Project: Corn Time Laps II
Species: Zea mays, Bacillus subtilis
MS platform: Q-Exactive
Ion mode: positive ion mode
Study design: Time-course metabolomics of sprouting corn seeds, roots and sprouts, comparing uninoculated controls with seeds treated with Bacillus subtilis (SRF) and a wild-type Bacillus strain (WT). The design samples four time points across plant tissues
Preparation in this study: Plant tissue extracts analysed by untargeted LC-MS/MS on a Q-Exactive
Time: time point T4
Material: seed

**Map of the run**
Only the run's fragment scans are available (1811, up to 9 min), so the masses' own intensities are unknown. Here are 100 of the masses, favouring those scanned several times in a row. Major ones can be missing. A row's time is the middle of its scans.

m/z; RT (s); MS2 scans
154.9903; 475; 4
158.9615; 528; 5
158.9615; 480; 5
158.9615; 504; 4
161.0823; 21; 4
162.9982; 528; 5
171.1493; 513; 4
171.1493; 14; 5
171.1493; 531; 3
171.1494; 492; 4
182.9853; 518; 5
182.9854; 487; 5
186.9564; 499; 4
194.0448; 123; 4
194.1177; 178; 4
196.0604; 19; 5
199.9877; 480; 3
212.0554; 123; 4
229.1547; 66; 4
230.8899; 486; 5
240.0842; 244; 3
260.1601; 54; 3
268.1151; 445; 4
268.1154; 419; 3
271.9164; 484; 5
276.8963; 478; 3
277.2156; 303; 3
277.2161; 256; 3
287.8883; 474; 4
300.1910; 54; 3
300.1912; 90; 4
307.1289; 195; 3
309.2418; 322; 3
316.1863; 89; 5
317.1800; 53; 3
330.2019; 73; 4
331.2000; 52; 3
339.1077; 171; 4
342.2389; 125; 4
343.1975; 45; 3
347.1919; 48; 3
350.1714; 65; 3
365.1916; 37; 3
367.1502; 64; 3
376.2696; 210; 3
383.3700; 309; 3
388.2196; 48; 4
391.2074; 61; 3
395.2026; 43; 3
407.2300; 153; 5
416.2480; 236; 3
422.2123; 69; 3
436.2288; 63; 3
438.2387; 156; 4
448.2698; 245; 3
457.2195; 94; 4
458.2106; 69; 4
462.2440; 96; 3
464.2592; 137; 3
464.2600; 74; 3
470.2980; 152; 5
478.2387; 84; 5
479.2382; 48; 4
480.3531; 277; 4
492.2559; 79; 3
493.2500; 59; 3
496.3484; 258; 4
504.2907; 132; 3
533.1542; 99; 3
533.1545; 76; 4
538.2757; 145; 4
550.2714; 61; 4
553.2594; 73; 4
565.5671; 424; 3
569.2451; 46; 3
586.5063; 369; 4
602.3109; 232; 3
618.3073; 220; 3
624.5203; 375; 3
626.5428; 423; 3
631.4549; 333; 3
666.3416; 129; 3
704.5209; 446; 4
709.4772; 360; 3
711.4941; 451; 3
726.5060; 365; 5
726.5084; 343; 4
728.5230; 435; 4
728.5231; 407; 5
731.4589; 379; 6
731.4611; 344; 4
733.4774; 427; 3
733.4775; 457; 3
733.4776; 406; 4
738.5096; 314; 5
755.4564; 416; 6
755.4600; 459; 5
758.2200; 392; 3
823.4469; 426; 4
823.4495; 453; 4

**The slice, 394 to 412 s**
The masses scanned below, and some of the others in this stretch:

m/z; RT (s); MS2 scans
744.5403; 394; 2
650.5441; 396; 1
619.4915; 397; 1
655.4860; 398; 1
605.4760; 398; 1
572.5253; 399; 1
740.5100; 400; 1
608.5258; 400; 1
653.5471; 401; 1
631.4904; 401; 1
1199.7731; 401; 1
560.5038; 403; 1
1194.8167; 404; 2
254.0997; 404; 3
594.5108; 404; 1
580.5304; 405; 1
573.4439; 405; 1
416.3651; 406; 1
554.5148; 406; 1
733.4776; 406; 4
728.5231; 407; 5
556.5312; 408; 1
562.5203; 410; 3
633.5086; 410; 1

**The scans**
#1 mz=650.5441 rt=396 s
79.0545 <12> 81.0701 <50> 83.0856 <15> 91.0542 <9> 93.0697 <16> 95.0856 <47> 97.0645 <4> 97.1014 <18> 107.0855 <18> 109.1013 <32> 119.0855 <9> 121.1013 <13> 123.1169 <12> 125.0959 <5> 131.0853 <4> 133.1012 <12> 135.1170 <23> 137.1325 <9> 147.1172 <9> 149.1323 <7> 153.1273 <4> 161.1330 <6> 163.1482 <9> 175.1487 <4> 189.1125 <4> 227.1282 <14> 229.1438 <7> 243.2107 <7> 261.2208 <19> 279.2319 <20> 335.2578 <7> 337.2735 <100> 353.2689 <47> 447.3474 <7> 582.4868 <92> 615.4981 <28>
Low-mass fragments fit 163.1482 C12H19+, 161.1330 C12H17+, 149.1323 C11H17+, 147.1172 C11H15+, 137.1325 C10H17+, 135.1170 C10H15+, 133.1012 C10H13+, 123.1169 C9H15+, 121.1013 C9H13+, 119.0855 C9H11+, 109.1013 C8H13+, 107.0855 C8H11+, 97.1014 C7H13+, 95.0856 C7H11+, 93.0697 C7H9+, 91.0542 C7H7+, 83.0856 C6H11+, 81.0701 C6H9+, 79.0545 C6H7+.

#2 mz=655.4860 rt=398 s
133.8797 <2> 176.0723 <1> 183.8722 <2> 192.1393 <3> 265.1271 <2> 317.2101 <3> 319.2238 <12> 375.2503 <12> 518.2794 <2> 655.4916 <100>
Tentative composition C39H68NaO6+.
Fragment ions:
- 319.2238 C18H32NaO3+
- 375.2503 C21H36NaO4+
- 655.4916 precursor

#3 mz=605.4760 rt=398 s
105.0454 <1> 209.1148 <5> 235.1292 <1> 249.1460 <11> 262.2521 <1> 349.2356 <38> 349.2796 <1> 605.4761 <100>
Tentative composition C35H66NaO6+. Estimated probability 0.62.
Fragment ions:
- 209.1148 C10H18NaO3+
- 249.1460 C13H22NaO3+
- 349.2356 C19H34NaO4+
- 605.4761 precursor

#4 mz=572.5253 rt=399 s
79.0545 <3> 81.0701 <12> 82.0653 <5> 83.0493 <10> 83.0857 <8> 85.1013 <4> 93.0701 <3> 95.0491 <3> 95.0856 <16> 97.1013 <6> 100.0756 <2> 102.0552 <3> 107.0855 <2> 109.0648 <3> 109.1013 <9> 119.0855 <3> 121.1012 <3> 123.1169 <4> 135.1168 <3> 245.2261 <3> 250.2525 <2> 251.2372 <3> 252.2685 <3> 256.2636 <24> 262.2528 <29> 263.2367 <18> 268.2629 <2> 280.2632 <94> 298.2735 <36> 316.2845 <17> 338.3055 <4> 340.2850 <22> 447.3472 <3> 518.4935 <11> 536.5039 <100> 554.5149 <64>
Tentatively the lipid Cer 34:0;O4 (C34H69NO5, [M+H]+). Estimated probability 0.61.
Fragment ions:
- 81.0701 C6H9+
- 82.0653 C5H8N+
- 83.0493 C5H7O+
- 83.0857 C6H11+
- 85.1013 C6H13+
- 95.0856 C7H11+
- 97.1013 C7H13+
- 109.1013 C8H13+
- 256.2636 C16H34NO+
- 262.2528 C18H32N+
- 263.2367 C18H31O+
- 280.2632 C18H34NO+
- 298.2735 C18H36NO2+
- 316.2845 C18H38NO3+
- 518.4935 C34H64NO2+ loss of 3 H2O
- 536.5039 C34H66NO3+ loss of 2 H2O
- 554.5149 C34H68NO4+ loss of H2O

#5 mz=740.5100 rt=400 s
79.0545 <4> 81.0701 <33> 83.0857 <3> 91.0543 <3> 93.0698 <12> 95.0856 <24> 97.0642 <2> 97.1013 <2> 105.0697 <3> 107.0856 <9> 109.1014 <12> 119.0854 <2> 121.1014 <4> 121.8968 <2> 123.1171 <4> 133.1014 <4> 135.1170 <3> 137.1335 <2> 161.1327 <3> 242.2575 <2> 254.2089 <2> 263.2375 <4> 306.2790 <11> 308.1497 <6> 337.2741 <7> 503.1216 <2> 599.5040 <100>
Low-mass fragments fit 109.1014 C8H13+, 107.0856 C8H11+, 95.0856 C7H11+, 93.0698 C7H9+, 81.0701 C6H9+. Ranked ion formulas (unconfirmed): C44H70NO8+ 0.34.

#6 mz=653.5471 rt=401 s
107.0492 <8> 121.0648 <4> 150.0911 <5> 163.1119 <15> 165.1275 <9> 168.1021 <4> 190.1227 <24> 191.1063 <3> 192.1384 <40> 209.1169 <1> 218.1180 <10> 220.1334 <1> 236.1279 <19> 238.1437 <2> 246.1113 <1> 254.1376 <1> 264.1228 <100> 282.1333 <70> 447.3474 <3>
Ranked ion formulas (unconfirmed): C38H73N2O6+ 0.27.

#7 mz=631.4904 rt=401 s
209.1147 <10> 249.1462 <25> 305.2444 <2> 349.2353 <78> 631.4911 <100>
Tentative composition C37H68NaO6+.
Fragment ions:
- 209.1147 C10H18NaO3+
- 249.1462 C13H22NaO3+
- 349.2353 C19H34NaO4+
- 631.4911 precursor

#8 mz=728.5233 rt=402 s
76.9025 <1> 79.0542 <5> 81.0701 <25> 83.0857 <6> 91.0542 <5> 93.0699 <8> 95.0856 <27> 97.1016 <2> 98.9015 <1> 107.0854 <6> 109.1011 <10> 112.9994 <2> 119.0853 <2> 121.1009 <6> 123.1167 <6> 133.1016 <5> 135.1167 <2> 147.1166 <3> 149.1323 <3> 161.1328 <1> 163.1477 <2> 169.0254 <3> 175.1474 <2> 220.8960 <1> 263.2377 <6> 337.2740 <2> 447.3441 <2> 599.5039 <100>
[M+NH4]+ of C40H71O8P; probably CCCCCC=CCC=CCCCCCCCC(=O)OCC(COP(=O)(O)OC)OC(=O)CCCCCCCC=CCC=CCCCCC or a near isomer. Estimated probability 0.74. Likely class: Glycerophospholipids.
Fragment ions:
- 79.0542 C6H7+
- 81.0701 C6H9+
- 83.0857 C6H11+
- 91.0542 C7H7+
- 93.0699 C7H9+
- 95.0856 C7H11+
- 107.0854 C8H11+
- 109.1011 C8H13+
- 121.1009 C9H13+
- 123.1167 C9H15+
- 133.1016 C10H13+
- 263.2377 C18H31O+
- 599.5039 C39H67O4+

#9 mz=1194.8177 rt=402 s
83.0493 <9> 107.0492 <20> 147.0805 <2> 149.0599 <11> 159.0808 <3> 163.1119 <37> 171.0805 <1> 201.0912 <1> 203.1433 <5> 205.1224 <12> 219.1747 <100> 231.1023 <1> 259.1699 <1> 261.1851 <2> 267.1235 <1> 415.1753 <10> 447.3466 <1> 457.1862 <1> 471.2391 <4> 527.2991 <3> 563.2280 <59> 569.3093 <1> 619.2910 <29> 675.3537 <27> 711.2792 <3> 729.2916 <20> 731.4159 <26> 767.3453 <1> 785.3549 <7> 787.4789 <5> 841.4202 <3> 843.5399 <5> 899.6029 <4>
[M+NH4]+ of C73H108O12, probably Antioxidant 1010, CC(C)(C)c1cc(CCC(=O)OCC(COC(=O)CCc2cc(C(C)(C)C)c(O)c(C(C)(C)C)c2)(COC(=O)CCc2cc(C(C)(C)C)c(O)c(C(C)(C)C)c2)COC(=O)CCc2cc(C(C)(C)C)c(O)c(C(C)(C)C)c2)cc(C(C)(C)C)c1O. Estimated probability 0.85.
Fragment ions:
- 83.0493 C5H7O+
- 107.0492 C7H7O+ hydroxybenzyl
- 149.0599 C9H9O2+
- 163.1119 C11H15O+
- 203.1433 C14H19O+
- 205.1224 C13H17O2+
- 219.1747 C15H23O+ (*Cc1cc(C(C)(C)C)c(O)c(C(C)(C)C)c1)
- 415.1753 C23H27O7+
- 471.2391 C27H35O7+
- 675.3537 C40H51O9+
- 729.2916 C41H45O12+
- 731.4159 C44H59O9+
- 785.3549 C45H53O12+
- 787.4789 C48H67O9+
- 843.5399 C52H75O9+
Possible structures for C73H108O12 [M+NH4]+ (probability):
- Antioxidant 1010, CC(C)(C)c1cc(CCC(=O)OCC(COC(=O)CCc2cc(C(C)(C)C)c(O)c(C(C)(C)C)c2)(COC(=O)CCc2cc(C(C)(C)C)c(O)c(C(C)(C)C)c2)COC(=O)CCc2cc(C(C)(C)C)c(O)c(C(C)(C)C)c2)cc(C(C)(C)C)c1O (85%)
- not listed (15%)

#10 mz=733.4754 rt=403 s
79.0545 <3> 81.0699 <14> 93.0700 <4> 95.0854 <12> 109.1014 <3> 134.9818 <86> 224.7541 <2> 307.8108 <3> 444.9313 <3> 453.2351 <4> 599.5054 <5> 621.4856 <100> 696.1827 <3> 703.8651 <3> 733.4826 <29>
Appears at about the same time as scan 8, and together they fit one molecule, C40H71O8P, as [M+NH4]+ there and [M+Na]+ here. The ion is then C40H71NaO8P+.
Fragment ions:
- 81.0699 C6H9+
- 95.0854 C7H11+
- 134.9818 CH5NaO4P+
- 453.2351 C22H39NaO6P+
- 599.5054 C39H67O4+
- 733.4826 precursor

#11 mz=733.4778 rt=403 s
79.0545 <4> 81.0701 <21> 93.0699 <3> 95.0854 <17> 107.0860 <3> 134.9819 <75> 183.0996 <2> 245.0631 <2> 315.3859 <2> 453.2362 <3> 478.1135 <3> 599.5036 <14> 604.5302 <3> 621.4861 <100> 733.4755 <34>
Appears at about the same time as scan 8, and the two masses fit one molecule, C40H71O8P, as [M+NH4]+ there and [M+Na]+ here. That would make the ion C40H71NaO8P+.
Fragment ions:
- 81.0701 C6H9+
- 95.0854 C7H11+
- 134.9819 CH5NaO4P+
- 733.4755 precursor

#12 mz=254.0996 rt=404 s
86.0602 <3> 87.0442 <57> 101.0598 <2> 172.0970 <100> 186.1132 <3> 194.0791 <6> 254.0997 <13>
Tentatively 2-[acetyl(2-acetyloxyethyl)amino]ethyl acetate, CC(=O)OCCN(CCOC(C)=O)C(C)=O (C10H17NO5, [M+Na]+). Estimated probability 0.65. Likely class: Carboxylic acids and derivatives.
Fragment ions:
- 87.0442 C4H7O2+
- 172.0970 C8H14NO3+ loss of C2H3NaO2
- 194.0791 C8H13NNaO3+ loss of C2H4O2
- 254.0997 precursor
Possible structures for C10H17NO5 [M+Na]+ (probability):
- 2-[acetyl(2-acetyloxyethyl)amino]ethyl acetate, CC(=O)OCCN(CCOC(C)=O)C(C)=O (65%)
- not listed (35%)

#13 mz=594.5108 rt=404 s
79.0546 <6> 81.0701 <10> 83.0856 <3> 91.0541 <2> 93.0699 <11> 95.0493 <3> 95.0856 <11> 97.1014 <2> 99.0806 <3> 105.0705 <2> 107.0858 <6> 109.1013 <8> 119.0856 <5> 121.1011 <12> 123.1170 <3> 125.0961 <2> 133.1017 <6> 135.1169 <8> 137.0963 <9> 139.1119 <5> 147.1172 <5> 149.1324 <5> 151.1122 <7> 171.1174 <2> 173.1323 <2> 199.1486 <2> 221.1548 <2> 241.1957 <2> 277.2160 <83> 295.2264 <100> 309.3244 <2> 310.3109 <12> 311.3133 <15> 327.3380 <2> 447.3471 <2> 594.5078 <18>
Likely formula C36H64O5 ([M+NH4]+, ion C36H68NO5+). Estimated probability 0.89.
Fragment ions:
- 79.0546 C6H7+
- 81.0701 C6H9+
- 93.0699 C7H9+
- 95.0856 C7H11+
- 107.0858 C8H11+
- 109.1013 C8H13+
- 119.0856 C9H11+
- 121.1011 C9H13+
- 133.1017 C10H13+
- 135.1169 C10H15+
- 137.0963 C9H13O+
- 139.1119 C9H15O+
- 147.1172 C11H15+
- 149.1324 C11H17+
- 151.1122 C10H15O+
- 277.2160 C18H29O2+
- 295.2264 C18H31O3+
- 310.3109 C20H40NO+
- 594.5078 precursor

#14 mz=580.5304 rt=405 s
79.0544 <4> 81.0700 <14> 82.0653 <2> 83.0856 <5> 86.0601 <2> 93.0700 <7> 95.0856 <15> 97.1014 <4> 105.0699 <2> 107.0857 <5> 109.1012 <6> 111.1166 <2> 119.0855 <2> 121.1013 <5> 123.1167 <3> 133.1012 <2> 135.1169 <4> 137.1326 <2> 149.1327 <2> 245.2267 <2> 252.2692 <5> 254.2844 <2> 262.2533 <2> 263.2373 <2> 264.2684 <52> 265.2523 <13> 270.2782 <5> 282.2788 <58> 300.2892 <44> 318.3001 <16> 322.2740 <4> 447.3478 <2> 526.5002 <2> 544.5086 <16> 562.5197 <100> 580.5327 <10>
Tentatively the lipid Cer 36:2;O3 (C36H69NO4, [M+H]+). Estimated probability 0.65.
Fragment ions:
- 81.0700 C6H9+
- 83.0856 C6H11+
- 93.0700 C7H9+
- 95.0856 C7H11+
- 107.0857 C8H11+
- 109.1012 C8H13+
- 121.1013 C9H13+
- 135.1169 C10H15+
- 252.2692 C17H34N+
- 264.2684 C18H34N+
- 265.2523 C18H33O+
- 270.2782 C17H36NO+
- 282.2788 C18H36NO+
- 300.2892 C18H38NO2+
- 318.3001 C18H40NO3+
- 544.5086 C36H66NO2+ loss of 2 H2O
- 562.5197 C36H68NO3+ loss of H2O
- 580.5327 precursor

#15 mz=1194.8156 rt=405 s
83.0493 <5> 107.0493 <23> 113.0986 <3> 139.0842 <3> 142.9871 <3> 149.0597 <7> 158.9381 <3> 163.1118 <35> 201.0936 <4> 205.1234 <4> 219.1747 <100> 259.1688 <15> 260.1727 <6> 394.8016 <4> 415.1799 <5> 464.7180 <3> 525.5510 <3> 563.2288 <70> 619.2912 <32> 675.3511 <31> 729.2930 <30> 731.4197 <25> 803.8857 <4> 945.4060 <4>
Tentative composition C73H112NO12+. Estimated probability 0.69.
Fragment ions:
- 83.0493 C5H7O+
- 107.0493 C7H7O+
- 149.0597 C9H9O2+
- 163.1118 C11H15O+
- 205.1234 C13H17O2+
- 219.1747 C15H23O+
- 259.1688 C17H23O2+
- 415.1799 C16H31O12+
- 675.3511 C40H51O9+
- 729.2930 C41H45O12+

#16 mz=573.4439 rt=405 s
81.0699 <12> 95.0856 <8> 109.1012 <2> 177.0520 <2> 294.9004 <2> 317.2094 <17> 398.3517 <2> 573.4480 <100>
Tentative composition C34H62NaO5+.
Fragment ions:
- 81.0699 C6H9+
- 95.0856 C7H11+
- 109.1012 C8H13+
- 177.0520 C8H10NaO3+
- 317.2094 C18H30NaO3+
- 573.4480 precursor

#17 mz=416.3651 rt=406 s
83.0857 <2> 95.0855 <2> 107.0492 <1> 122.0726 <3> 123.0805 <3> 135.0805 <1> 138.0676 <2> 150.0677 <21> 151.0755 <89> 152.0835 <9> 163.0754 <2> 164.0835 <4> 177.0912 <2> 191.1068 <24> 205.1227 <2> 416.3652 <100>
Ranked ion formulas (unconfirmed): C24H51NO2P+ 0.19.

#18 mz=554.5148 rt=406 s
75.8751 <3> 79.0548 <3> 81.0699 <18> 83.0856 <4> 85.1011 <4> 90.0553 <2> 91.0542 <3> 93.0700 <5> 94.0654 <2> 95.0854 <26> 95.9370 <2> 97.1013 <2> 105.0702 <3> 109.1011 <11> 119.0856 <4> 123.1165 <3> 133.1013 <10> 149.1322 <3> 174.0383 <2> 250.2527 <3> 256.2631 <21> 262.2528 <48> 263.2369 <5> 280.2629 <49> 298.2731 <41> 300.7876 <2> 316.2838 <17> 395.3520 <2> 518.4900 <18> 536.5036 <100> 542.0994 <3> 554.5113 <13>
Tentatively the lipid Cer 34:1;O3 (C34H67NO4, [M+H]+). Estimated probability 0.50.
Fragment ions:
- 81.0699 C6H9+
- 85.1011 C6H13+
- 93.0700 C7H9+
- 95.0854 C7H11+
- 109.1011 C8H13+
- 133.1013 C10H13+
- 256.2631 C16H34NO+
- 262.2528 C18H32N+
- 263.2369 C18H31O+
- 280.2629 C18H34NO+
- 298.2731 C18H36NO2+
- 316.2838 C18H38NO3+
- 536.5036 C34H66NO3+ loss of H2O
- 554.5113 precursor

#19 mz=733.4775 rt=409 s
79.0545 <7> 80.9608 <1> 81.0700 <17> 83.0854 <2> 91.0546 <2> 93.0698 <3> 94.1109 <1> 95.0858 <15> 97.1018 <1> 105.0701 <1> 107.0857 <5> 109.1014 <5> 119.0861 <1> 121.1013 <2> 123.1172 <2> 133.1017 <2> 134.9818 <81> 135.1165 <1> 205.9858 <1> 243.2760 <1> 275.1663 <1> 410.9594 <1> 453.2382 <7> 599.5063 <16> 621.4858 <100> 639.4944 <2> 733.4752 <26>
Appears at about the same time as scan 8, and the two masses fit one molecule, C40H71O8P, as [M+NH4]+ there and [M+Na]+ here. The ion is then C40H71NaO8P+.
Fragment ions:
- 79.0545 C6H7+
- 81.0700 C6H9+
- 95.0858 C7H11+
- 107.0857 C8H11+
- 109.1014 C8H13+
- 134.9818 CH5NaO4P+
- 599.5063 C39H67O4+
- 733.4752 precursor

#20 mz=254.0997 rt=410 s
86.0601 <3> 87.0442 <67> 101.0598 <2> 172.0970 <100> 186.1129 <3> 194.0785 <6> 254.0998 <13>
Tentatively 2-[acetyl(2-acetyloxyethyl)amino]ethyl acetate, CC(=O)OCCN(CCOC(C)=O)C(C)=O (C10H17NO5, [M+Na]+). Estimated probability 0.65. Likely class: Carboxylic acids and derivatives.
Fragment ions:
- 87.0442 C4H7O2+
- 172.0970 C8H14NO3+ loss of C2H3NaO2
- 194.0785 C8H13NNaO3+ loss of C2H4O2
- 254.0998 precursor
Possible structures for C10H17NO5 [M+Na]+ (probability):
- 2-[acetyl(2-acetyloxyethyl)amino]ethyl acetate, CC(=O)OCCN(CCOC(C)=O)C(C)=O (65%)
- not listed (35%)

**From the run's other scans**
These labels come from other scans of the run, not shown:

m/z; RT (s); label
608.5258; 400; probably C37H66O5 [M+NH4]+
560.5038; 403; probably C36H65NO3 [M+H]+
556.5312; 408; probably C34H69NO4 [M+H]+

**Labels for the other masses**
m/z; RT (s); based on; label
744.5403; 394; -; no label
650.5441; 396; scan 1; no label
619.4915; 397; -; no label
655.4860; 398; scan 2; tentatively C39H68NaO6+
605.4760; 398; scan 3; tentatively C35H66NaO6+
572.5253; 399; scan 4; tentatively Cer 34:0;O4, C34H69NO5 [M+H]+
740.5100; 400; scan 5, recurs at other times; no label (perhaps background, or a peak's tail)
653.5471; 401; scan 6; no label
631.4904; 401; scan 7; tentatively C37H68NaO6+
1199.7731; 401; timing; probably [M+Na]+ of the molecule that gives 1194.8167 (likely Antioxidant 1010), usually a lab contaminant
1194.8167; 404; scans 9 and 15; likely Antioxidant 1010, C73H108O12 [M+NH4]+, usually a lab contaminant
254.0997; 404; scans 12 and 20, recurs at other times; tentatively 2-[acetyl(2-acetyloxyethyl)amino]ethyl acetate, C10H17NO5 [M+Na]+, usually a lab contaminant (perhaps background, or a peak's tail)
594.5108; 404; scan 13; probably C36H64O5 [M+NH4]+
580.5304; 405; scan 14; tentatively Cer 36:2;O3, C36H69NO4 [M+H]+
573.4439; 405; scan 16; tentatively C34H62NaO5+
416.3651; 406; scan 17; no label
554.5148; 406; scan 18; tentatively Cer 34:1;O3, C34H67NO4 [M+H]+
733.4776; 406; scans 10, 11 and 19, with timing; probably [M+Na]+ of the molecule that gives 728.5231 (C40H71O8P)
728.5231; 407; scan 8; likely CCCCCC=CCC=CCCCCCCCC(=O)OCC(COP(=O)(O)OC)OC(=O)CCCCCCCC=CCC=CCCCCC or an isomer, C40H71O8P [M+NH4]+
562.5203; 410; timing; probably [M+H-H2O]+ of the molecule that gives 580.5304 (tentatively Cer 36:2;O3)
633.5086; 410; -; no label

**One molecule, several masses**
- At 404 s, 2 masses probably come from one molecule, likely Antioxidant 1010 (C73H108O12), usually a lab contaminant: 1194.8167 [M+NH4]+ and 1199.7731 [M+Na]+.
- At 405 s, 2 masses probably come from one molecule, tentatively Cer 36:2;O3 (C36H69NO4): 580.5304 [M+H]+ and 562.5203 [M+H-H2O]+.
- At 407 s, 2 masses probably come from one molecule, likely CCCCCC=CCC=CCCCCCCCC(=O)OCC(COP(=O)(O)OC)OC(=O)CCCCCCCC=CCC=CCCCCC or an isomer (C40H71O8P): 728.5231 [M+NH4]+ and 733.4776 [M+Na]+.